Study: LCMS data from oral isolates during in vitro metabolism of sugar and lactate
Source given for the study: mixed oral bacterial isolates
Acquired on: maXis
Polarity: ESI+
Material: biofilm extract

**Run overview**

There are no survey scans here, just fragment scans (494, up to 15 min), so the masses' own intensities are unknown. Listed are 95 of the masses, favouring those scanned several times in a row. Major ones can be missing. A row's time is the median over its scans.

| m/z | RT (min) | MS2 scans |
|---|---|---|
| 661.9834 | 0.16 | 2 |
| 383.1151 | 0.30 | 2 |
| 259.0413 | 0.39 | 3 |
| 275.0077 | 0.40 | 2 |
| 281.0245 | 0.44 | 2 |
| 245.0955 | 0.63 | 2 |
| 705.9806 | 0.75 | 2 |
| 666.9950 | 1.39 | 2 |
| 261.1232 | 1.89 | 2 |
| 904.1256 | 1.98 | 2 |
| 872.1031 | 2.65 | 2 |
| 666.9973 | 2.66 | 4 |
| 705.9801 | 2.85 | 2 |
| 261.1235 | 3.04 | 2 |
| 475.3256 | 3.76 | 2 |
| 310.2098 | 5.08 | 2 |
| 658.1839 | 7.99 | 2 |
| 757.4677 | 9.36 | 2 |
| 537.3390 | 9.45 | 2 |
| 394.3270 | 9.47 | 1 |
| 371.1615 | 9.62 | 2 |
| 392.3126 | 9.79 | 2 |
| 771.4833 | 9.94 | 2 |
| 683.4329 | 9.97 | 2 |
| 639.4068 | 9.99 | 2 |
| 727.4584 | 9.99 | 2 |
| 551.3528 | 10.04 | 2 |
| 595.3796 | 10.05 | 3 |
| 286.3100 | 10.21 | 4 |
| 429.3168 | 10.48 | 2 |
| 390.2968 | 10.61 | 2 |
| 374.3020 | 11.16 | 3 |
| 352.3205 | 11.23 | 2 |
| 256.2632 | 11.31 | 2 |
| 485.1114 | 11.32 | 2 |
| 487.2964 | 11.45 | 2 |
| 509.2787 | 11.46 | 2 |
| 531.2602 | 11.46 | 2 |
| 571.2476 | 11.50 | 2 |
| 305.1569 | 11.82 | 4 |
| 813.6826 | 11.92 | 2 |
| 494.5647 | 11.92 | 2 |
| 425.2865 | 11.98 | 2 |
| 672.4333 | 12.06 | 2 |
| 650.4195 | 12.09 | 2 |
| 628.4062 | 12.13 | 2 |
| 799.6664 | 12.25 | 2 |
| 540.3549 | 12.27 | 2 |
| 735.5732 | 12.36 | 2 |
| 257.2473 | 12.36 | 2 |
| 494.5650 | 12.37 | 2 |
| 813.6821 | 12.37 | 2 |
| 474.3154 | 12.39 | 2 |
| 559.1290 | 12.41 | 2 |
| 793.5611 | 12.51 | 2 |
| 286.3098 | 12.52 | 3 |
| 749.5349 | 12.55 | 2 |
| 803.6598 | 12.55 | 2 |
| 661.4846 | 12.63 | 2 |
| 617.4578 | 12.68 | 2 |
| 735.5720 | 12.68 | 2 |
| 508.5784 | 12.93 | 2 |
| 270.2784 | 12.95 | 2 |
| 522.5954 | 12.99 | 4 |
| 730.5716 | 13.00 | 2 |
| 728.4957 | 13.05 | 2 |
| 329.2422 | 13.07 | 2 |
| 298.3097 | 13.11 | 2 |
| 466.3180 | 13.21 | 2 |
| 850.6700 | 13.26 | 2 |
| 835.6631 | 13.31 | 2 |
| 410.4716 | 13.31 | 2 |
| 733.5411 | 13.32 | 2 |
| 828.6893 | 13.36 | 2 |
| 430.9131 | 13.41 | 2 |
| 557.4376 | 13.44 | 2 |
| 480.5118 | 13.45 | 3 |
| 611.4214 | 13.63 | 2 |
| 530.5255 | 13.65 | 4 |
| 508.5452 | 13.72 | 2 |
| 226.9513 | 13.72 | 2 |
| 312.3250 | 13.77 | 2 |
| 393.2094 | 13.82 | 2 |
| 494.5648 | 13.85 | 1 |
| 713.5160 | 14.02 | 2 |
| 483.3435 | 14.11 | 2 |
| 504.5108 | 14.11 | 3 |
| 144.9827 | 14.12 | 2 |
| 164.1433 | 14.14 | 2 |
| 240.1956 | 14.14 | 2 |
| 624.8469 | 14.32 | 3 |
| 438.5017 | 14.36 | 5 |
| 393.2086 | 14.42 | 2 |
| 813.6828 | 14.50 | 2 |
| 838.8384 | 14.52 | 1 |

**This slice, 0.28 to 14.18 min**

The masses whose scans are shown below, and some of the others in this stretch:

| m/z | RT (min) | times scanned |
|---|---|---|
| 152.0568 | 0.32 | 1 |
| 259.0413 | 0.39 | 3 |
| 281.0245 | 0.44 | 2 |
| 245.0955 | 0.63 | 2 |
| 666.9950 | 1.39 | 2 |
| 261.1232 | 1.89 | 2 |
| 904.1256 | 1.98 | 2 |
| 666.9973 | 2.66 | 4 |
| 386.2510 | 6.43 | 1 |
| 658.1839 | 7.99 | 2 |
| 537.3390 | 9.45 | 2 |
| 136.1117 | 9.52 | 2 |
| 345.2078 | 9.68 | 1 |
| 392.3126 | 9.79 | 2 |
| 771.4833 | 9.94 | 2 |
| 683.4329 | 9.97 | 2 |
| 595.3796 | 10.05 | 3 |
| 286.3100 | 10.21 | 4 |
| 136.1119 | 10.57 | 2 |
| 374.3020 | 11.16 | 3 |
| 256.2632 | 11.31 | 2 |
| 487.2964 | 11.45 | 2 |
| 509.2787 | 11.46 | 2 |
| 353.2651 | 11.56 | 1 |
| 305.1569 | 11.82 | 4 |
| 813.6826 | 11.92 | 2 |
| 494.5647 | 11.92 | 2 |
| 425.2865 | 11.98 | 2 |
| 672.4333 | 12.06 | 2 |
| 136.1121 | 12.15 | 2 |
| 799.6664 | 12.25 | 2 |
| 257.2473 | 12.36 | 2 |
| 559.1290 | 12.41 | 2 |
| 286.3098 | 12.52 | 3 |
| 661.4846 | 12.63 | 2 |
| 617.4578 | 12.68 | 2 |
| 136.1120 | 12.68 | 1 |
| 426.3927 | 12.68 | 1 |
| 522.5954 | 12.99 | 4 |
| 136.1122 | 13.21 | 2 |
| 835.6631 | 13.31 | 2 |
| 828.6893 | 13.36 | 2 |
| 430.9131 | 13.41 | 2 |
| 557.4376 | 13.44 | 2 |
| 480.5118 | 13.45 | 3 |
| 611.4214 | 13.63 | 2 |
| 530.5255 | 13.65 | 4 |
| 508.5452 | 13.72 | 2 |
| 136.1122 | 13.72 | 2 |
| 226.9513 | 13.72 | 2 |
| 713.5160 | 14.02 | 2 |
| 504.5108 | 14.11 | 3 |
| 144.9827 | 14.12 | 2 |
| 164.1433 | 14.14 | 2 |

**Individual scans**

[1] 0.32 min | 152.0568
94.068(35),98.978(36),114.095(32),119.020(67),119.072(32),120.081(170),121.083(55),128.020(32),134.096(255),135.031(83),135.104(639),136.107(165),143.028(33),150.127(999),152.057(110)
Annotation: Composition C5H6N5O+; not identified further. Much of the strong signal is not assigned to this ion.

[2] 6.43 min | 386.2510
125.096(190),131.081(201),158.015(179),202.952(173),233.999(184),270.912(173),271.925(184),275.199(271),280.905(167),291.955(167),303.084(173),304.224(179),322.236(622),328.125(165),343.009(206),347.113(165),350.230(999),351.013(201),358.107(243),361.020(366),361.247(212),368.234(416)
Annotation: Tentative composition C20H36NO6+. This scan alone may not settle the call. Much of the strong signal is not assigned to this ion.

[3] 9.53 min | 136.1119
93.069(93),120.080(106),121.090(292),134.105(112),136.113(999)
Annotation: Composition C9H14N+; not identified further.
Peak formulas, by exact mass: 93.069 C7H9+; 120.080 C8H10N+; 136.113 C9H14N+ (precursor)

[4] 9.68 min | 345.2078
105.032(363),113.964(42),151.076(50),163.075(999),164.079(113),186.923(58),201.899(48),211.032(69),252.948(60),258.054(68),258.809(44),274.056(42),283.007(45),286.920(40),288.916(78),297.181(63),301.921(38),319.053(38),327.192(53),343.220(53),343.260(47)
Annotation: Candidate ion formulas, none certain: C21H29O4+ 0.26. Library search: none.

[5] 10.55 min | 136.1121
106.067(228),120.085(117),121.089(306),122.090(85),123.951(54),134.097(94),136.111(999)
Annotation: Composition C9H14N+; not identified further.
Peak formulas, by exact mass: 106.067 C7H8N+; 136.111 C9H14N+ (precursor)

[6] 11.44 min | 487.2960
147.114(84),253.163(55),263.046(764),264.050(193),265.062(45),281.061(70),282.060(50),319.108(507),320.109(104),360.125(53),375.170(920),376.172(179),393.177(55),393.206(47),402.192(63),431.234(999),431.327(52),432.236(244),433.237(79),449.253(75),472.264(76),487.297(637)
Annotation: [M+H]+ of C29H43O4P; best candidate, uncertain: CC(C)(C)c1cc2c(c(C(C)(C)C)c1)OP(=O)(O)Oc1c(cc(C(C)(C)C)cc1C(C)(C)C)C2. Class: Organic phosphoric acids and derivatives.
Ranked candidates for C29H43O4P [M+H]+: CC(C)(C)c1cc2c(c(C(C)(C)C)c1)OP(=O)(O)Oc1c(cc(C(C)(C)C)cc1C(C)(C)C)C2 54%; COP1(=O)Oc2c(cc(C(C)(C)C)cc2C(C)(C)C)-c2cc(C(C)(C)C)cc(C(C)(C)C)c2O1 3%; CC(C)(C)c1cc(C(C)(C)C)c2cc1Cc1cc(c(C(C)(C)C)cc1C(C)(C)C)OP(=O)(O)O2 3%; other 40%
Peak formulas, by exact mass: 319.108 C17H20O4P+; 375.170 C21H28O4P+; 431.234 C25H36O4P+; 487.297 C29H44O4P+ (precursor)

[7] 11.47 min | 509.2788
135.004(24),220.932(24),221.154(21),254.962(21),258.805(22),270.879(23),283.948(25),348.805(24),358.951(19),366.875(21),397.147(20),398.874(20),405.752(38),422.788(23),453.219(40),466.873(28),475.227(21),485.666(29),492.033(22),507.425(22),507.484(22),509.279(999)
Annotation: Elutes with scan 6, and together they fit one molecule, C29H43O4P, as [M+H]+ there and [M+Na]+ here. The ion is then C29H43NaO4P+.

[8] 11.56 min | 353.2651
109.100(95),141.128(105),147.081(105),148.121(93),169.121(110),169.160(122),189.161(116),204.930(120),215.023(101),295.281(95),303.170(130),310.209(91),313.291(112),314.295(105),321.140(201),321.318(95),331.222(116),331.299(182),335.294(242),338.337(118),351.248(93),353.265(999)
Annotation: Low-mass fragments fit 169.160 C11H21O+. No formula scored well. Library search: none.

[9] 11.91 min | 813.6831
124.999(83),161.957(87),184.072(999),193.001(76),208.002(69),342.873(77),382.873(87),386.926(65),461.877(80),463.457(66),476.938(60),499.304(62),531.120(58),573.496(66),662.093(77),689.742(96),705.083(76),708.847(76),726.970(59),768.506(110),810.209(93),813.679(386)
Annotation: SM 42:2;O2, C47H93N2O6P, [M+H]+; sphingomyelin by its class-specific fragments.
Peak formulas, by exact mass: 161.957 C3HNO5P+; 184.072 C5H15NO4P+; 193.001 C4H6N2O5P+; 463.457 C30H59N2O+; 573.496 C34H70O4P+; 813.679 C47H94N2O6P+ (precursor)

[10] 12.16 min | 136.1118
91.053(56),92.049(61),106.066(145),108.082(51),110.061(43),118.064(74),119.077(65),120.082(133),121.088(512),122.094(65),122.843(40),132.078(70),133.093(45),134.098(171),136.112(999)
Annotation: Composition C9H14N+; not identified further. Class: Pyridines and derivatives.
Peak formulas, by exact mass: 91.053 C7H7+; 92.049 C6H6N+; 106.066 C7H8N+; 108.082 C7H10N+; 120.082 C8H10N+; 136.112 C9H14N+ (precursor)

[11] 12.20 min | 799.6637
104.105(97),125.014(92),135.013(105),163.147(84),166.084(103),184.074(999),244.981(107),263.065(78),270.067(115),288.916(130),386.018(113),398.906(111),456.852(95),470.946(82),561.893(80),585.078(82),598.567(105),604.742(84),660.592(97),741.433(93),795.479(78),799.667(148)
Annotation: Tentative composition C46H92N2O6P+. This scan alone may not settle the call.
Peak formulas, by exact mass: 104.105 C5H14NO+; 163.147 C12H19+; 799.667 C46H92N2O6P+ (precursor)

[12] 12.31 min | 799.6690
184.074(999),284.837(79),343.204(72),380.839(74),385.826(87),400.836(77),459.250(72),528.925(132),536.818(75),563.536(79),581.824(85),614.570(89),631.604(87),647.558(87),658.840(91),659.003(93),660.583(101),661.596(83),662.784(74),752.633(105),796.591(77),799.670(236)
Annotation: [M+H]+ of SM 41:2;O2, C46H91N2O6P (rule-based lipid annotation).
Peak formulas, by exact mass: 752.633 C45H87NO5P+; 799.670 C46H92N2O6P+ (precursor)

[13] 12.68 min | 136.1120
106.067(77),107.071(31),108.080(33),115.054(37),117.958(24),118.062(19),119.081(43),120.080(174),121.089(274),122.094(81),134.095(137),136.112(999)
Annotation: Composition C9H14N+; not identified further.
Peak formulas, by exact mass: 106.067 C7H8N+; 108.080 C7H10N+; 120.080 C8H10N+; 136.112 C9H14N+ (precursor)

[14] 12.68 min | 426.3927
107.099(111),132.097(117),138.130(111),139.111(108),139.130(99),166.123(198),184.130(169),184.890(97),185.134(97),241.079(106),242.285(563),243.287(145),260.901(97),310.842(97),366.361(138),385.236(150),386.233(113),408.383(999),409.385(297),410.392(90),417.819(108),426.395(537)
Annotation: Candidate ion formulas, none certain: C26H52NO3+ 0.86. The first would be C26H51NO3 as [M+H]+. Assuming C26H52NO3+: fragment formulas: 408.383 C26H50NO2+, 242.285 C16H36N+, 185.134 C14H17+, 166.123 C10H16NO+, 139.111 C9H15O+. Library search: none.

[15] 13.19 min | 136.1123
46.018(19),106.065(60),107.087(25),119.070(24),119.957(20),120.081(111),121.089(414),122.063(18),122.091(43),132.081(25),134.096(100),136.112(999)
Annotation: Composition C9H14N+; not identified further. Class: Pyridines and derivatives.
Peak formulas, by exact mass: 106.065 C7H8N+; 107.087 C8H11+; 120.081 C8H10N+; 136.112 C9H14N+ (precursor)

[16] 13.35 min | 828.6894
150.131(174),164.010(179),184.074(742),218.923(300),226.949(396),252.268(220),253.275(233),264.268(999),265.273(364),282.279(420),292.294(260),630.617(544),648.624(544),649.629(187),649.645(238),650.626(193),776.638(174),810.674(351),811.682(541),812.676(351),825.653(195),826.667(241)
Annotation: Lipid: PC O-40:2 (C48H94NO7P, [M+H]+).
Peak formulas, by exact mass: 164.010 C4H7NO4P+; 252.268 C17H34N+; 264.268 C18H34N+; 282.279 C18H36NO+; 630.617 C42H80NO2+; 650.626 C45H80NO+; 776.638 C47H87NO5P+; 810.674 C48H93NO6P+

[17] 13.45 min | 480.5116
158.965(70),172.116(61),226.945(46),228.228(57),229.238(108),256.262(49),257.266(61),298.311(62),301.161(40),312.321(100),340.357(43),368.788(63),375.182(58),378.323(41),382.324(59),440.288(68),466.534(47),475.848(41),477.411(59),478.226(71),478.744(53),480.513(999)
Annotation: Tentative composition C32H66NO+. This scan alone may not settle the call.

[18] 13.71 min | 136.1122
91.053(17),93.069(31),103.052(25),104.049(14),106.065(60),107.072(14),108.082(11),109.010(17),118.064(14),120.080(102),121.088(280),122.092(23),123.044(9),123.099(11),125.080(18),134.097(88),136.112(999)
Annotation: Composition C9H14N+; not identified further. Class: Pyridines and derivatives.
Peak formulas, by exact mass: 91.053 C7H7+; 93.069 C7H9+; 106.065 C7H8N+; 120.080 C8H10N+; 136.112 C9H14N+ (precursor)

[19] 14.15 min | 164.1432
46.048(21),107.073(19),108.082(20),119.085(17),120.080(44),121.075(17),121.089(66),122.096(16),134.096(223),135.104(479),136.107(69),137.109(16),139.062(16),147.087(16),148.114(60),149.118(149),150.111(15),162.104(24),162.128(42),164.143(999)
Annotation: C11H18N+; most likely C11H17N as [M+H]+. No structure assigned. Class: Pyridines and derivatives.
Peak formulas, by exact mass: 108.082 C7H10N+; 120.080 C8H10N+; 134.096 C9H12N+; 148.114 C10H14N+; 164.143 C11H18N+ (precursor)

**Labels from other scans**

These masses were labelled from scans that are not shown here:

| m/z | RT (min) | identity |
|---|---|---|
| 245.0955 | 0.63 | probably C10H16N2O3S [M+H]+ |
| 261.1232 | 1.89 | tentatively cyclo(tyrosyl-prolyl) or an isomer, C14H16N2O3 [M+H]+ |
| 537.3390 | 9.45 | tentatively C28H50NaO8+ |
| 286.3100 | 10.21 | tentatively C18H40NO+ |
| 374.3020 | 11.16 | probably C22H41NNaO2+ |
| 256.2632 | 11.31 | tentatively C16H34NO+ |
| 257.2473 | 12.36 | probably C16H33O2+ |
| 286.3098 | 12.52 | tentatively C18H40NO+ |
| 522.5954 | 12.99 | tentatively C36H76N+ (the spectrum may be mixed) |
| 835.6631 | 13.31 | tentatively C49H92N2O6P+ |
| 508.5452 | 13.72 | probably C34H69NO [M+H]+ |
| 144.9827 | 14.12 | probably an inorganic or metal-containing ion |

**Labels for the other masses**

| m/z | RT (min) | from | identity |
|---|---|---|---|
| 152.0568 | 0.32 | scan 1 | probably C5H6N5O+ (the spectrum may be mixed) |
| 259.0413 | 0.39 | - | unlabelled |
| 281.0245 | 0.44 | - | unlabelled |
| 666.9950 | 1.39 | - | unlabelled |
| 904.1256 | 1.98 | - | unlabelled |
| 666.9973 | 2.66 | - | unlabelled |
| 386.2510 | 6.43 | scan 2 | tentatively C20H36NO6+ (the spectrum may be mixed) |
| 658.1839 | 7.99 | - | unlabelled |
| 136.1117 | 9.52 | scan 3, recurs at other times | C9H14N+ (perhaps background, or a peak's tail) |
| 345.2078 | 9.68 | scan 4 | unlabelled |
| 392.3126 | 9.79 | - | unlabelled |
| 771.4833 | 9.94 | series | likely a PEG-type polymer or detergent, one of a series with steps of C2H4O |
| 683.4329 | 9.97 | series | likely a PEG-type polymer or detergent, one of a series with steps of C2H4O |
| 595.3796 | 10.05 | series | likely a PEG-type polymer or detergent, one of a series with steps of C2H4O |
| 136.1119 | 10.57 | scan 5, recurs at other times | C9H14N+ (perhaps background, or a peak's tail) |
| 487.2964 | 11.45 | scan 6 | tentatively CC(C)(C)c1cc2c(c(C(C)(C)C)c1)OP(=O)(O)Oc1c(cc(C(C)(C)C)cc1C(C)(C)C)C2, C29H43O4P [M+H]+, usually a lab contaminant |
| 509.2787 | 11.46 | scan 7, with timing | probably [M+Na]+ of the molecule that gives 487.2964 (C29H43O4P), usually a lab contaminant |
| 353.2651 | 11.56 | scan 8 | unlabelled |
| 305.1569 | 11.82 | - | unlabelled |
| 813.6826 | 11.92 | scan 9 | SM 42:2;O2, C47H93N2O6P [M+H]+ |
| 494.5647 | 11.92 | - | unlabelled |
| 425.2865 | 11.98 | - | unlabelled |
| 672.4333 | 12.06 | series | likely a PEG-type polymer or detergent, one of a series with steps of C2H4O |
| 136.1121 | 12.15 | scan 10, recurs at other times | C9H14N+ (perhaps background, or a peak's tail) |
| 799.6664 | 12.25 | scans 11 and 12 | SM 41:2;O2, C46H91N2O6P [M+H]+ |
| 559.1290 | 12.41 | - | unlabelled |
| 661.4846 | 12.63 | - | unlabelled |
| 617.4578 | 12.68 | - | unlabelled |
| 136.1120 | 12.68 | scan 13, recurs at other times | C9H14N+ (perhaps background, or a peak's tail) |
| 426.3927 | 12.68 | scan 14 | unlabelled |
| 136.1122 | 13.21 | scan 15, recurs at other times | C9H14N+ (perhaps background, or a peak's tail) |
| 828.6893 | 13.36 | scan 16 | PC O-40:2, C48H94NO7P [M+H]+ |
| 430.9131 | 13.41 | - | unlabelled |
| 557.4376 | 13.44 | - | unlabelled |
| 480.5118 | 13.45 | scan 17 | tentatively C32H66NO+ |
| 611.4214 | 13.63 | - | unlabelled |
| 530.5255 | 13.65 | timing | probably [M+Na]+ of the molecule that gives 508.5452 (C34H69NO) |
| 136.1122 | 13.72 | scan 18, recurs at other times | C9H14N+ (perhaps background, or a peak's tail) |
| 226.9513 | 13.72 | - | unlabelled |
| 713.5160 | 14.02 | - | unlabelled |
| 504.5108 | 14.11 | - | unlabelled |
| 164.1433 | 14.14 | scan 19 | probably C11H17N [M+H]+ |

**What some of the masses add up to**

- At 11.45 min, 2 masses probably come from one molecule, tentatively CC(C)(C)c1cc2c(c(C(C)(C)C)c1)OP(=O)(O)Oc1c(cc(C(C)(C)C)cc1C(C)(C)C)C2 (C29H43O4P), usually a lab contaminant: 487.2964 [M+H]+ and 509.2787 [M+Na]+.
- At 13.72 min, 2 masses probably come from one molecule, C34H69NO: 508.5452 [M+H]+ and 530.5255 [M+Na]+.